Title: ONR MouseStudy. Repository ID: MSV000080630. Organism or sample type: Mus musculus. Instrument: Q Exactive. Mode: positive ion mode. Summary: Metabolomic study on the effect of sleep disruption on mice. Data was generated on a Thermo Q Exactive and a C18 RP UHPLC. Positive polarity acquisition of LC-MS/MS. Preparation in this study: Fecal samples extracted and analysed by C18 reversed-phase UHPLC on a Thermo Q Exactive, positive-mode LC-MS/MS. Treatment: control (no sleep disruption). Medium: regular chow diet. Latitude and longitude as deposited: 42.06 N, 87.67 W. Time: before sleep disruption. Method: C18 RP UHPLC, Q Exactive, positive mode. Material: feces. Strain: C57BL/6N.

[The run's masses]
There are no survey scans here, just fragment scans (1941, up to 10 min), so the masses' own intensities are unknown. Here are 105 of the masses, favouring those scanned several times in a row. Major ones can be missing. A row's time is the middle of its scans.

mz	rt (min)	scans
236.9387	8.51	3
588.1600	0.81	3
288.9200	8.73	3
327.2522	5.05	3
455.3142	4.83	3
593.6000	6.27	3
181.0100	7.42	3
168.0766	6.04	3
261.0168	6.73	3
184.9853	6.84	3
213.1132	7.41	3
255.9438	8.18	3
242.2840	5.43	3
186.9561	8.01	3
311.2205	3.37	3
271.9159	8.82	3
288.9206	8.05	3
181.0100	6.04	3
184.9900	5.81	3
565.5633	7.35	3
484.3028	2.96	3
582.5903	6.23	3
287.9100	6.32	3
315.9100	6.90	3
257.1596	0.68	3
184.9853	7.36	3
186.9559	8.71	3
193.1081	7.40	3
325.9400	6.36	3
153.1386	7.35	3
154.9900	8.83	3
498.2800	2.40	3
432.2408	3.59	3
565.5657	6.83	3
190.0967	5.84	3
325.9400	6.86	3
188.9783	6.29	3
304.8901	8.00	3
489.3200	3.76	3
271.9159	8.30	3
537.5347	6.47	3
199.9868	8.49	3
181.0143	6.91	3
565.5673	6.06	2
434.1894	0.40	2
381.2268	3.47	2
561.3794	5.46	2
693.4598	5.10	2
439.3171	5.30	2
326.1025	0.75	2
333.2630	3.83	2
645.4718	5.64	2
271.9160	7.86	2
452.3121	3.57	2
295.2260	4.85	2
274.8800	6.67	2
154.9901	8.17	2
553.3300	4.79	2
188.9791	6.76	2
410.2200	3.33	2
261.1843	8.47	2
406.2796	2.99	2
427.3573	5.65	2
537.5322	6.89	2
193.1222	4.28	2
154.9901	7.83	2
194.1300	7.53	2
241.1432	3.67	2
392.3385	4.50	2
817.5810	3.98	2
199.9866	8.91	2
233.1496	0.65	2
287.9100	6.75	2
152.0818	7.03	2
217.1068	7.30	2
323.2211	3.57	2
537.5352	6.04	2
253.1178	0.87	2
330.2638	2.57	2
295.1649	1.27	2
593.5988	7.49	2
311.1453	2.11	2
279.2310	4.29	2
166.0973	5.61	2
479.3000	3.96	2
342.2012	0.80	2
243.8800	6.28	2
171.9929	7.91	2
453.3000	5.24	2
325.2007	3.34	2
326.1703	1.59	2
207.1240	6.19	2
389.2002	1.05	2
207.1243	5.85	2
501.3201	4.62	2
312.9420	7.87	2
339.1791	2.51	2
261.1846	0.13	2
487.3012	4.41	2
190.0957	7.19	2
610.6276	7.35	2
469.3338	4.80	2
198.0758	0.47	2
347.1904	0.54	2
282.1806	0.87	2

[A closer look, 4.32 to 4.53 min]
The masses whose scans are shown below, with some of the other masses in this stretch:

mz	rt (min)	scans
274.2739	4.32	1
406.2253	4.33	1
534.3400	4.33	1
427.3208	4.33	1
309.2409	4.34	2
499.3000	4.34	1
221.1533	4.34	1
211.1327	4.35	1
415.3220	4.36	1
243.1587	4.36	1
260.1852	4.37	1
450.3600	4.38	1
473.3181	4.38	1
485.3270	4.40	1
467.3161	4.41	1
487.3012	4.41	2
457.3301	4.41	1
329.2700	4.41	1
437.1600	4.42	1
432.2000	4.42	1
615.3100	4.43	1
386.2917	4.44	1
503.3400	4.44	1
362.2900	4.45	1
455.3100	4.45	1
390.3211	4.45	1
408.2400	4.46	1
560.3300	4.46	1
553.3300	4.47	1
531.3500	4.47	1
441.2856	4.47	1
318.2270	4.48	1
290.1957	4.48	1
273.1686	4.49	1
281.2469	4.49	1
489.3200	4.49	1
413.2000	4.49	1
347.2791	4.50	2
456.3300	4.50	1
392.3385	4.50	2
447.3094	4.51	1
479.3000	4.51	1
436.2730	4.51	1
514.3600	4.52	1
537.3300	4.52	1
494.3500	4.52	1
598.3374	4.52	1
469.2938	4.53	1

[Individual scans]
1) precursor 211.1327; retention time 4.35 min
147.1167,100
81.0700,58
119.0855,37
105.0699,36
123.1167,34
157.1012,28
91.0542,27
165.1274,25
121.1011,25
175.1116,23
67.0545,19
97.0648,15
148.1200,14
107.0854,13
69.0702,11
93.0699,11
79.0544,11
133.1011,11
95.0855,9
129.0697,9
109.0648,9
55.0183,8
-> Tentatively the lipid FA 12:2;O2 (C12H20O4, [M+H-H2O]+).
Fragment ions: m/z 55.0183 C3H3O+; m/z 67.0545 C5H7+; m/z 69.0702 C5H9+; m/z 79.0544 C6H7+; m/z 81.0700 C6H9+; m/z 91.0542 C7H7+; m/z 93.0699 C7H9+; m/z 95.0855 C7H11+; m/z 97.0648 C6H9O+; m/z 105.0699 C8H9+; m/z 107.0854 C8H11+; m/z 109.0648 C7H9O+; m/z 119.0855 C9H11+ (loss of C3H8O3); m/z 123.1167 C9H15+ (loss of C3H4O3); m/z 129.0697 C10H9+; m/z 147.1167 C11H15+ (loss of CH2O2 + H2O); m/z 157.1012 C12H13+ (loss of 3 H2O); m/z 165.1274 C11H17O+ (loss of CH2O2); m/z 175.1116 C12H15O+ (loss of 2 H2O)

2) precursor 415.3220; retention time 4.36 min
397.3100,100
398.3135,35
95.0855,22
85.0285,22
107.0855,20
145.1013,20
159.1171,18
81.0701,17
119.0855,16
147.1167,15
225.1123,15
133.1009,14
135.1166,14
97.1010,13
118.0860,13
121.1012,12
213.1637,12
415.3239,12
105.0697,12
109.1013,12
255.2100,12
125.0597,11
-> Likely trihydroxycholestanoic acid, CC(CCCC(C)C1CCC2C3C(O)CC4CC(O)CCC4(C)C3CC(O)C12C)C(=O)O or a close isomer (C27H46O5, [M+H-2H2O]+). Class: Steroids and steroid derivatives.
Fragment ions: m/z 81.0701 C6H9+; m/z 85.0285 C4H5O2+; m/z 95.0855 C7H11+; m/z 97.1010 C7H13+; m/z 105.0697 C8H9+; m/z 107.0855 C8H11+; m/z 109.1013 C8H13+; m/z 119.0855 C9H11+; m/z 125.0597 C7H9O2+; m/z 135.1166 C10H15+; m/z 145.1013 C11H13+; m/z 147.1167 C11H15+; m/z 159.1171 C12H15+; m/z 213.1637 C16H21+; m/z 255.2100 C19H27+; m/z 397.3100 C27H41O2+ (loss of H2O); m/z 415.3239 C27H43O3+ precursor
Structure candidates for C27H46O5 [M+H-2H2O]+, most likely first: trihydroxycholestanoic acid, CC(CCCC(C)C1CCC2C3C(O)CC4CC(O)CCC4(C)C3CC(O)C12C)C(=O)O, p=20%; CC(CCCC(C)C1CC(O)C2C3C(O)CC4CC(O)CCC4(C)C3CCC12C)C(=O)O, p=6%; CCC1C(O)C2C(CC(O)C3(C)C(C(C)CC(C)C(=O)O)CCC23)C2(C)CCC(O)CC12, p=4%; other, p=70%

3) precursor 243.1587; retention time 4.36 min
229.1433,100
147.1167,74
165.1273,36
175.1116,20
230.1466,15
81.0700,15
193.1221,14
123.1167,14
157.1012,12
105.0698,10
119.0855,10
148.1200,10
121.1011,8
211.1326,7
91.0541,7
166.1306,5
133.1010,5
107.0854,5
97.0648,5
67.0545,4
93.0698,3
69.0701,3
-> Tentatively the lipid FA 12:2;O2 methyl ester (C13H22O4, [M+H]+).
Fragment ions: m/z 67.0545 C5H7+; m/z 81.0700 C6H9+; m/z 91.0541 C7H7+; m/z 97.0648 C6H9O+; m/z 105.0698 C8H9+; m/z 107.0854 C8H11+; m/z 119.0855 C9H11+; m/z 123.1167 C9H15+; m/z 147.1167 C11H15+; m/z 157.1012 C12H13+; m/z 165.1273 C11H17O+ (loss of C2H6O3); m/z 175.1116 C12H15O+; m/z 193.1221 C12H17O2+; m/z 211.1326 C12H19O3+ (loss of CH4O); m/z 229.1433 C12H21O4+ (loss of CH2)

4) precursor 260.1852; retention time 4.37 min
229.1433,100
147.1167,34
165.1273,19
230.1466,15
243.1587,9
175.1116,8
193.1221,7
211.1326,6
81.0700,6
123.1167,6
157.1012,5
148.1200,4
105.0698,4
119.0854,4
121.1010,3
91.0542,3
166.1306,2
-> Appears at about the same time as scan 3, and the two masses fit one molecule, C13H22O4, as [M+H]+ there and [M+NH4]+ here. The ion is then C13H26NO4+.
Fragment ions: m/z 81.0700 C6H9+; m/z 105.0698 C8H9+; m/z 123.1167 C9H15+; m/z 147.1167 C11H15+; m/z 157.1012 C12H13+; m/z 165.1273 C11H17O+; m/z 175.1116 C12H15O+; m/z 193.1221 C12H17O2+; m/z 211.1326 C12H19O3+; m/z 229.1433 C12H21O4+ (loss of CH5N); m/z 243.1587 C13H23O4+ (loss of NH3)

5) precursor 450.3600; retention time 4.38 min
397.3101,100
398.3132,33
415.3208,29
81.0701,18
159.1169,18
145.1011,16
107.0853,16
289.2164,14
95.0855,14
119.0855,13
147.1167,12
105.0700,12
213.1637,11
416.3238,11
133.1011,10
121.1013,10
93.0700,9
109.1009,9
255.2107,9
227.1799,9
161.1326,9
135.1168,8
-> C27H48NO4+; most likely C27H44O4 as [M+NH4]+. No structure assigned. Class: Steroids and steroid derivatives.
Fragment ions: m/z 81.0701 C6H9+; m/z 93.0700 C7H9+; m/z 95.0855 C7H11+; m/z 105.0700 C8H9+; m/z 107.0853 C8H11+; m/z 109.1009 C8H13+; m/z 119.0855 C9H11+; m/z 135.1168 C10H15+; m/z 145.1011 C11H13+; m/z 147.1167 C11H15+; m/z 159.1169 C12H15+; m/z 161.1326 C12H17+; m/z 213.1637 C16H21+; m/z 227.1799 C17H23+; m/z 289.2164 C19H29O2+; m/z 397.3101 C27H41O2+ (loss of 2 H2O + NH3); m/z 415.3208 C27H43O3+ (loss of H2O + NH3)

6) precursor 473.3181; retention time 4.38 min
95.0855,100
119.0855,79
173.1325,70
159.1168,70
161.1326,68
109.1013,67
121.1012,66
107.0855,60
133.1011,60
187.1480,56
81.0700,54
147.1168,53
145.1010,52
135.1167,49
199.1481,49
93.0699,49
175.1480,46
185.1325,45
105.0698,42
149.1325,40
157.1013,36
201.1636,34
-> Ion C31H41N2O2+; neutral C31H40N2O2, RDBE 13; structure open.
Fragment ions: m/z 81.0700 C6H9+; m/z 93.0699 C7H9+; m/z 95.0855 C7H11+; m/z 105.0698 C8H9+; m/z 107.0855 C8H11+; m/z 109.1013 C8H13+; m/z 119.0855 C9H11+; m/z 135.1167 C10H15+; m/z 145.1010 C11H13+; m/z 147.1168 C11H15+; m/z 149.1325 C11H17+; m/z 157.1013 C12H13+; m/z 159.1168 C12H15+; m/z 161.1326 C12H17+; m/z 173.1325 C13H17+; m/z 175.1480 C13H19+; m/z 185.1325 C14H17+; m/z 187.1480 C14H19+; m/z 199.1481 C15H19+; m/z 201.1636 C15H21+

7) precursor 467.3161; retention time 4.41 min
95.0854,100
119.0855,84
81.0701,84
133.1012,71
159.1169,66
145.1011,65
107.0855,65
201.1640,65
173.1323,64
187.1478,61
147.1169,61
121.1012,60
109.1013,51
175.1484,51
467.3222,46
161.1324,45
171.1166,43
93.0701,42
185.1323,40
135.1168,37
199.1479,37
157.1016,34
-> Level 3: related to the [M+H-H2O]+ ion of enoxolone, CC1(C(=O)O)CCC2(C)CCC3(C)C(=CC(=O)C4C5(C)CCC(O)C(C)(C)C5CCC43C)C2C1, with +O -H2 (+13.9793 Da). That gives C30H43O4+. Reads as CH2 oxidized to a carbonyl. The scaffold is a hypothesis.
Fragment ions: m/z 81.0701 C6H9+; m/z 93.0701 C7H9+; m/z 95.0854 C7H11+; m/z 107.0855 C8H11+; m/z 109.1013 C8H13+; m/z 119.0855 C9H11+; m/z 135.1168 C10H15+; m/z 145.1011 C11H13+; m/z 147.1169 C11H15+; m/z 157.1016 C12H13+; m/z 159.1169 C12H15+; m/z 161.1324 C12H17+; m/z 171.1166 C13H15+; m/z 173.1323 C13H17+; m/z 175.1484 C13H19+; m/z 185.1323 C14H17+; m/z 187.1478 C14H19+; m/z 199.1479 C15H19+; m/z 201.1640 C15H21+

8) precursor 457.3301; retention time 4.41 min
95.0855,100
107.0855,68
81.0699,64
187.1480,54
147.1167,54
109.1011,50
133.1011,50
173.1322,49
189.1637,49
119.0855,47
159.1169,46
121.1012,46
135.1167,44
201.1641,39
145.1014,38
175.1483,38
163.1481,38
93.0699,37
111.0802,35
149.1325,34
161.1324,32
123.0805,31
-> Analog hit: Asiatic Acid | CC1CCC2(C(=O)O)CCC3(C)C(=CCC4C5(C)CC(O)C(O)C(C)(CO)C5CCC43C)C2C1C | [M+H-H2O]+ | delta -14.0157 | -CH2. That gives C29H45O4+. Treat the relationship as a lead only.
Fragment ions: m/z 81.0699 C6H9+; m/z 93.0699 C7H9+; m/z 95.0855 C7H11+; m/z 107.0855 C8H11+; m/z 109.1011 C8H13+; m/z 111.0802 C7H11O+; m/z 119.0855 C9H11+; m/z 135.1167 C10H15+; m/z 145.1014 C11H13+; m/z 147.1167 C11H15+; m/z 149.1325 C11H17+; m/z 159.1169 C12H15+; m/z 161.1324 C12H17+; m/z 163.1481 C12H19+; m/z 173.1322 C13H17+; m/z 175.1483 C13H19+; m/z 187.1480 C14H19+; m/z 189.1637 C14H21+; m/z 201.1641 C15H21+

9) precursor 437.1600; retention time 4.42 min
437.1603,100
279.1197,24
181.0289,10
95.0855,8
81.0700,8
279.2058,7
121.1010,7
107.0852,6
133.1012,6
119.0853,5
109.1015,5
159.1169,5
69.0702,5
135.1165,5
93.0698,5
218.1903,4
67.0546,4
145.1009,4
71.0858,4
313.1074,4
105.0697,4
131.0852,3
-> Fragments with one fitting formula: 159.1169 C12H15+, 145.1009 C11H13+, 135.1165 C10H15+, 131.0852 C10H11+, 119.0853 C9H11+, 109.1015 C8H13+, 107.0852 C8H11+, 105.0697 C8H9+, 95.0855 C7H11+, 93.0698 C7H9+, 81.0700 C6H9+, 71.0858 C5H11+, 69.0702 C5H9+, 67.0546 C5H7+. Formula candidates: C17H29N2O9S+, score 0.11.

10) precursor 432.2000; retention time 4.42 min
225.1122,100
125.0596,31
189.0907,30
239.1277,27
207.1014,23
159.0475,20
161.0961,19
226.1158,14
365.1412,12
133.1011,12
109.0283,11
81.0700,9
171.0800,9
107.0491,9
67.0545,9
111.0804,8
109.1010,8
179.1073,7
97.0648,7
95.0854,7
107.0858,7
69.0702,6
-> Fragments with one fitting formula: 109.1010 C8H13+, 107.0858 C8H11+, 95.0854 C7H11+, 81.0700 C6H9+, 69.0702 C5H9+, 67.0545 C5H7+. Formula candidates: C23H30NO7+, score 0.46.

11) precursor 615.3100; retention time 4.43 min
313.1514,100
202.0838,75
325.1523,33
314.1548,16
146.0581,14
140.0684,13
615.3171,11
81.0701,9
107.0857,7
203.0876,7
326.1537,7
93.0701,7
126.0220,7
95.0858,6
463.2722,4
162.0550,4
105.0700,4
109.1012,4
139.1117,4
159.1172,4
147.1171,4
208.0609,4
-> Tentatively Urobilinogen, CCC1=C(C)C(Cc2[nH]c(Cc3[nH]c(CC4NC(=O)C(C)=C4CC)c(C)c3CCC(=O)O)c(CCC(=O)O)c2C)NC1=O (C33H44N4O6, [M+Na]+). Class: Tetrapyrroles and derivatives.
Fragment ions: m/z 81.0701 C6H9+; m/z 93.0701 C7H9+; m/z 95.0858 C7H11+; m/z 105.0700 C8H9+; m/z 107.0857 C8H11+; m/z 140.0684 C5H11NNaO2+; m/z 146.0581 C7H9NNaO+; m/z 162.0550 C9H8NO2+; m/z 615.3171 C33H44N4NaO6+ precursor
Structure candidates for C33H44N4O6 [M+Na]+, most likely first: Urobilinogen, CCC1=C(C)C(Cc2[nH]c(Cc3[nH]c(CC4NC(=O)C(C)=C4CC)c(C)c3CCC(=O)O)c(CCC(=O)O)c2C)NC1=O, p=69%; CCC1=C(C)C(Cc2[nH]c(Cc3[nH]c(CC4NC(=O)C(CC)=C4C)c(C)c3CCC(=O)O)c(CCC(=O)O)c2C)NC1=O, p=8%; other, p=23%

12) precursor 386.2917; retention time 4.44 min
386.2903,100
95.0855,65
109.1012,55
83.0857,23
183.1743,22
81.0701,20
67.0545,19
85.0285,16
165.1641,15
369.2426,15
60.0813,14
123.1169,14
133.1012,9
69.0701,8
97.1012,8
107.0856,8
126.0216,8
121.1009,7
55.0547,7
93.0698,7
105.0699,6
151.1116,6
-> Ion formula C21H40NO5+; adduct and structure open.
Fragment ions: m/z 55.0547 C4H7+; m/z 60.0813 C3H10N+; m/z 67.0545 C5H7+; m/z 69.0701 C5H9+; m/z 81.0701 C6H9+; m/z 83.0857 C6H11+; m/z 85.0285 C4H5O2+; m/z 93.0698 C7H9+; m/z 95.0855 C7H11+; m/z 97.1012 C7H13+; m/z 105.0699 C8H9+; m/z 107.0856 C8H11+; m/z 109.1012 C8H13+; m/z 123.1169 C9H15+; m/z 151.1116 C10H15O+; m/z 165.1641 C12H21+; m/z 183.1743 C12H23O+; m/z 386.2903 C21H40NO5+ precursor

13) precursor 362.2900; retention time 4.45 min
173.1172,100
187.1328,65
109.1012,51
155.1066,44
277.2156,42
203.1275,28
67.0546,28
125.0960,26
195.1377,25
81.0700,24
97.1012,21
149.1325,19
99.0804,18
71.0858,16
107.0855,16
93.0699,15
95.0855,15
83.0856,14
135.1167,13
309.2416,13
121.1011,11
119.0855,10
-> Probably FA 19:1;O3, C19H36O5, as [M+NH4]+.
Fragment ions: m/z 67.0546 C5H7+; m/z 71.0858 C5H11+; m/z 81.0700 C6H9+; m/z 83.0856 C6H11+; m/z 93.0699 C7H9+; m/z 95.0855 C7H11+; m/z 97.1012 C7H13+; m/z 99.0804 C6H11O+; m/z 107.0855 C8H11+; m/z 109.1012 C8H13+; m/z 119.0855 C9H11+; m/z 125.0960 C8H13O+; m/z 135.1167 C10H15+; m/z 149.1325 C11H17+; m/z 155.1066 C9H15O2+; m/z 173.1172 C9H17O3+; m/z 187.1328 C10H19O3+; m/z 195.1377 C12H19O2+; m/z 203.1275 C10H19O4+; m/z 277.2156 C18H29O2+; m/z 309.2416 C19H33O3+ (loss of 2 H2O + NH3)

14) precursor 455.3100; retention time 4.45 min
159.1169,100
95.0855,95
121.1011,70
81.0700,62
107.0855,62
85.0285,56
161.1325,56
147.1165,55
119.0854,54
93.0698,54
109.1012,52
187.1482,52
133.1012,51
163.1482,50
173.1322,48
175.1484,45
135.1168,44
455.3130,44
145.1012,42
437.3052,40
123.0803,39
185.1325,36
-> Tentative composition C27H44NaO4+. This ion alone may not settle the call.
Fragment ions: m/z 81.0700 C6H9+; m/z 85.0285 C4H5O2+; m/z 93.0698 C7H9+; m/z 95.0855 C7H11+; m/z 107.0855 C8H11+; m/z 109.1012 C8H13+; m/z 119.0854 C9H11+; m/z 123.0803 C8H11O+; m/z 135.1168 C10H15+; m/z 145.1012 C11H13+; m/z 147.1165 C11H15+; m/z 159.1169 C12H15+; m/z 161.1325 C12H17+; m/z 163.1482 C12H19+; m/z 173.1322 C13H17+; m/z 175.1484 C13H19+; m/z 185.1325 C14H17+; m/z 187.1482 C14H19+; m/z 437.3052 C27H42NaO3+ (loss of H2O); m/z 455.3130 C27H44NaO4+ precursor

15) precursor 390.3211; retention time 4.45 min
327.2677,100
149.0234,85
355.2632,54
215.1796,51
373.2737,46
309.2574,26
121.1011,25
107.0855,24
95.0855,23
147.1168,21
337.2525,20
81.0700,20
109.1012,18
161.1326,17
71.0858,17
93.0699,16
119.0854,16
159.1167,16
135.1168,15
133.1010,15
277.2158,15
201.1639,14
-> Fragments with one fitting formula: 161.1326 C12H17+, 159.1167 C12H15+, 147.1168 C11H15+, 135.1168 C10H15+, 119.0854 C9H11+, 109.1012 C8H13+, 107.0855 C8H11+, 95.0855 C7H11+, 93.0699 C7H9+, 81.0700 C6H9+, 71.0858 C5H11+.

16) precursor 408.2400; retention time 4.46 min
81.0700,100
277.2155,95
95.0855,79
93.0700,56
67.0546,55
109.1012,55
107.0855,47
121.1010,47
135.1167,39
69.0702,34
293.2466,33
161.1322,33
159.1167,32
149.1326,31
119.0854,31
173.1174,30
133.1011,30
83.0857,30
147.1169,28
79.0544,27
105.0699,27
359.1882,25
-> Tentative composition C19H38NO6S+.
Fragment ions: m/z 67.0546 C5H7+; m/z 69.0702 C5H9+; m/z 79.0544 C6H7+; m/z 81.0700 C6H9+; m/z 83.0857 C6H11+; m/z 93.0700 C7H9+; m/z 95.0855 C7H11+; m/z 105.0699 C8H9+; m/z 107.0855 C8H11+; m/z 109.1012 C8H13+; m/z 119.0854 C9H11+; m/z 135.1167 C10H15+; m/z 147.1169 C11H15+; m/z 149.1326 C11H17+; m/z 159.1167 C12H15+; m/z 161.1322 C12H17+; m/z 173.1174 C9H17O3+; m/z 277.2155 C18H29O2+; m/z 359.1882 C18H31O5S+

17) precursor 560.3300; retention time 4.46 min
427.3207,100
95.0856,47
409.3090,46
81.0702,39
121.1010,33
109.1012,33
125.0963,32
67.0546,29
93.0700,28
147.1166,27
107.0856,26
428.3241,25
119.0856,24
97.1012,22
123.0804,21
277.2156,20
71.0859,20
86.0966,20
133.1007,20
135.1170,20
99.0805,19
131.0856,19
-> Fragments with one fitting formula: 147.1166 C11H15+, 135.1170 C10H15+, 131.0856 C10H11+, 119.0856 C9H11+, 109.1012 C8H13+, 107.0856 C8H11+, 97.1012 C7H13+, 95.0856 C7H11+, 93.0700 C7H9+, 86.0966 C5H12N+, 81.0702 C6H9+, 71.0859 C5H11+, 67.0546 C5H7+.

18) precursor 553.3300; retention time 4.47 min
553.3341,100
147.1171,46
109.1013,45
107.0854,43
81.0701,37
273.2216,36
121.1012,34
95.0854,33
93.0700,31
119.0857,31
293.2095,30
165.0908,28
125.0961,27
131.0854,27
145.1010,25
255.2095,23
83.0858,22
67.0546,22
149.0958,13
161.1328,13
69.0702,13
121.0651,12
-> Fragments with one fitting formula: 161.1328 C12H17+, 147.1171 C11H15+, 145.1010 C11H13+, 131.0854 C10H11+, 119.0857 C9H11+, 109.1013 C8H13+, 107.0854 C8H11+, 95.0854 C7H11+, 93.0700 C7H9+, 83.0858 C6H11+, 81.0701 C6H9+, 69.0702 C5H9+, 67.0546 C5H7+. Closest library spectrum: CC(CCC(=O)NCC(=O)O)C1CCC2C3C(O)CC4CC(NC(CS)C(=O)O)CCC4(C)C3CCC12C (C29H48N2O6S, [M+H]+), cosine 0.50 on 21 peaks; too weak to name it.

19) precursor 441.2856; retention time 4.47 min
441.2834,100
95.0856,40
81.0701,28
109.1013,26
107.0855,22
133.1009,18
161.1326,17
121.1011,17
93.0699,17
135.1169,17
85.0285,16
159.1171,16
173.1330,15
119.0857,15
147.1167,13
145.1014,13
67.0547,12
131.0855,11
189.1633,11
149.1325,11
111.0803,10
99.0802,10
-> Fragments with one fitting formula: 173.1330 C13H17+, 161.1326 C12H17+, 159.1171 C12H15+, 149.1325 C11H17+, 147.1167 C11H15+, 145.1014 C11H13+, 135.1169 C10H15+, 131.0855 C10H11+, 119.0857 C9H11+, 109.1013 C8H13+, 107.0855 C8H11+, 95.0856 C7H11+, 93.0699 C7H9+, 85.0285 C4H5O2+, 81.0701 C6H9+, 67.0547 C5H7+.

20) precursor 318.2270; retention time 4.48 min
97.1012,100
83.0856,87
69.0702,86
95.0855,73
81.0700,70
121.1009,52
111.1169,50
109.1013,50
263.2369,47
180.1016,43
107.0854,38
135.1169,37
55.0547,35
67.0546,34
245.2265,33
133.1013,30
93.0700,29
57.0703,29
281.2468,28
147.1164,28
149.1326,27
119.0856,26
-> Fragments with one fitting formula: 149.1326 C11H17+, 147.1164 C11H15+, 135.1169 C10H15+, 119.0856 C9H11+, 111.1169 C8H15+, 109.1013 C8H13+, 107.0854 C8H11+, 97.1012 C7H13+, 95.0855 C7H11+, 93.0700 C7H9+, 83.0856 C6H11+, 81.0700 C6H9+, 69.0702 C5H9+, 67.0546 C5H7+, 57.0703 C4H9+, 55.0547 C4H7+. Formula candidates: C16H32NO5+, score 0.42. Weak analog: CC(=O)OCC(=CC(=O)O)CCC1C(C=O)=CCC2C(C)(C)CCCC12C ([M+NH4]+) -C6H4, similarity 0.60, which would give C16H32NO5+.

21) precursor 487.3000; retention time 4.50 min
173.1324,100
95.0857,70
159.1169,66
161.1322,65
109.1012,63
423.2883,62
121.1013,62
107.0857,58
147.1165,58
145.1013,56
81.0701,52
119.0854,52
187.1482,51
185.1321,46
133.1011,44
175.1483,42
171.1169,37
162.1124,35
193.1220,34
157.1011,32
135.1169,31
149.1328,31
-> Fragments with one fitting formula: 173.1324 C13H17+, 171.1169 C13H15+, 161.1322 C12H17+, 159.1169 C12H15+, 157.1011 C12H13+, 149.1328 C11H17+, 147.1165 C11H15+, 145.1013 C11H13+, 135.1169 C10H15+, 119.0854 C9H11+, 109.1012 C8H13+, 107.0857 C8H11+, 95.0857 C7H11+, 81.0701 C6H9+. Formula candidates: C24H43N2O8+, score 0.50; C28H43N2O3S+, score 0.10. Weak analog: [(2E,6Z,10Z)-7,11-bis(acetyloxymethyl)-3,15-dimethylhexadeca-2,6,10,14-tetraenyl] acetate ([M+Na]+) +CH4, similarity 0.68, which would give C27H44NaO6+.

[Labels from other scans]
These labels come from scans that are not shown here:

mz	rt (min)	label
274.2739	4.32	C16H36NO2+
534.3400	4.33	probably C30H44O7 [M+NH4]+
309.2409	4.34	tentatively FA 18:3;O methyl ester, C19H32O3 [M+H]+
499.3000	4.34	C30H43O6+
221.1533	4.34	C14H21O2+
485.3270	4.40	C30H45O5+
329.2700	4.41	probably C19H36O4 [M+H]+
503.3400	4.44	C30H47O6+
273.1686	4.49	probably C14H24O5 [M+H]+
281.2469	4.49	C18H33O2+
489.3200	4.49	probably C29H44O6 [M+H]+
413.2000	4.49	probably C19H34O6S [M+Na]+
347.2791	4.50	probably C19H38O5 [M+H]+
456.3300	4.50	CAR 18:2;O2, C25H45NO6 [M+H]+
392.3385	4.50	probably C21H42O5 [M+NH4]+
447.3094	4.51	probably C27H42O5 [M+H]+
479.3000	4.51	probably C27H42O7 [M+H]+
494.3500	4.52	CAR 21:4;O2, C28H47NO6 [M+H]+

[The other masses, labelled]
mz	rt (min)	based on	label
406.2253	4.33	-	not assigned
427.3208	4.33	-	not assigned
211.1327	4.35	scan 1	tentatively FA 12:2;O2, C12H20O4 [M+H-H2O]+
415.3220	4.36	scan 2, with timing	likely trihydroxycholestanoic acid or an isomer, C27H46O5 [M+H-2H2O]+, though it may just be [M+H-H2O]+ of the molecule that gives 450.3600 (C27H44O4)
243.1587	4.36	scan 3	tentatively FA 12:2;O2 methyl ester, C13H22O4 [M+H]+
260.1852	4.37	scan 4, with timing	probably [M+NH4]+ of the molecule that gives 243.1587 (tentatively FA 12:2;O2 methyl ester)
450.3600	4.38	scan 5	probably C27H44O4 [M+NH4]+
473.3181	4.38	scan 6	C31H41N2O2+
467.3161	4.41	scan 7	C30H43O4+
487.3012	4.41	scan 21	not assigned
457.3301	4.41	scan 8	C29H45O4+
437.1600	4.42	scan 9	not assigned
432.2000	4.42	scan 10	not assigned
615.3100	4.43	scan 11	tentatively Urobilinogen, C33H44N4O6 [M+Na]+
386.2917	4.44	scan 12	C21H40NO5+
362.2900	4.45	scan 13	likely FA 19:1;O3, C19H36O5 [M+NH4]+
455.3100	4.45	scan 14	tentatively C27H44NaO4+
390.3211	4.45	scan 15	not assigned
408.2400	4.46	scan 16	tentatively C19H38NO6S+
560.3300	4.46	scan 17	not assigned
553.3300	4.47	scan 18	not assigned
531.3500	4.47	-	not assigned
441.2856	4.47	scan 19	not assigned
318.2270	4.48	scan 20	not assigned
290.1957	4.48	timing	probably [M+NH4]+ of the molecule that gives 273.1686 (C14H24O5)
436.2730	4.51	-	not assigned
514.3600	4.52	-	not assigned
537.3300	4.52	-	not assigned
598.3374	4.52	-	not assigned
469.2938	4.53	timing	probably [M+Na]+ of the molecule that gives 447.3094 (C27H42O5)

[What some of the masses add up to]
- At 4.36 min, 2 masses probably come from one molecule, tentatively FA 12:2;O2 methyl ester (C13H22O4): 243.1587 [M+H]+ and 260.1852 [M+NH4]+.
- At 4.49 min, 2 masses probably come from one molecule, C14H24O5: 273.1686 [M+H]+ and 290.1957 [M+NH4]+.
- At 4.51 min, 2 masses probably come from one molecule, C27H42O5: 447.3094 [M+H]+ and 469.2938 [M+Na]+.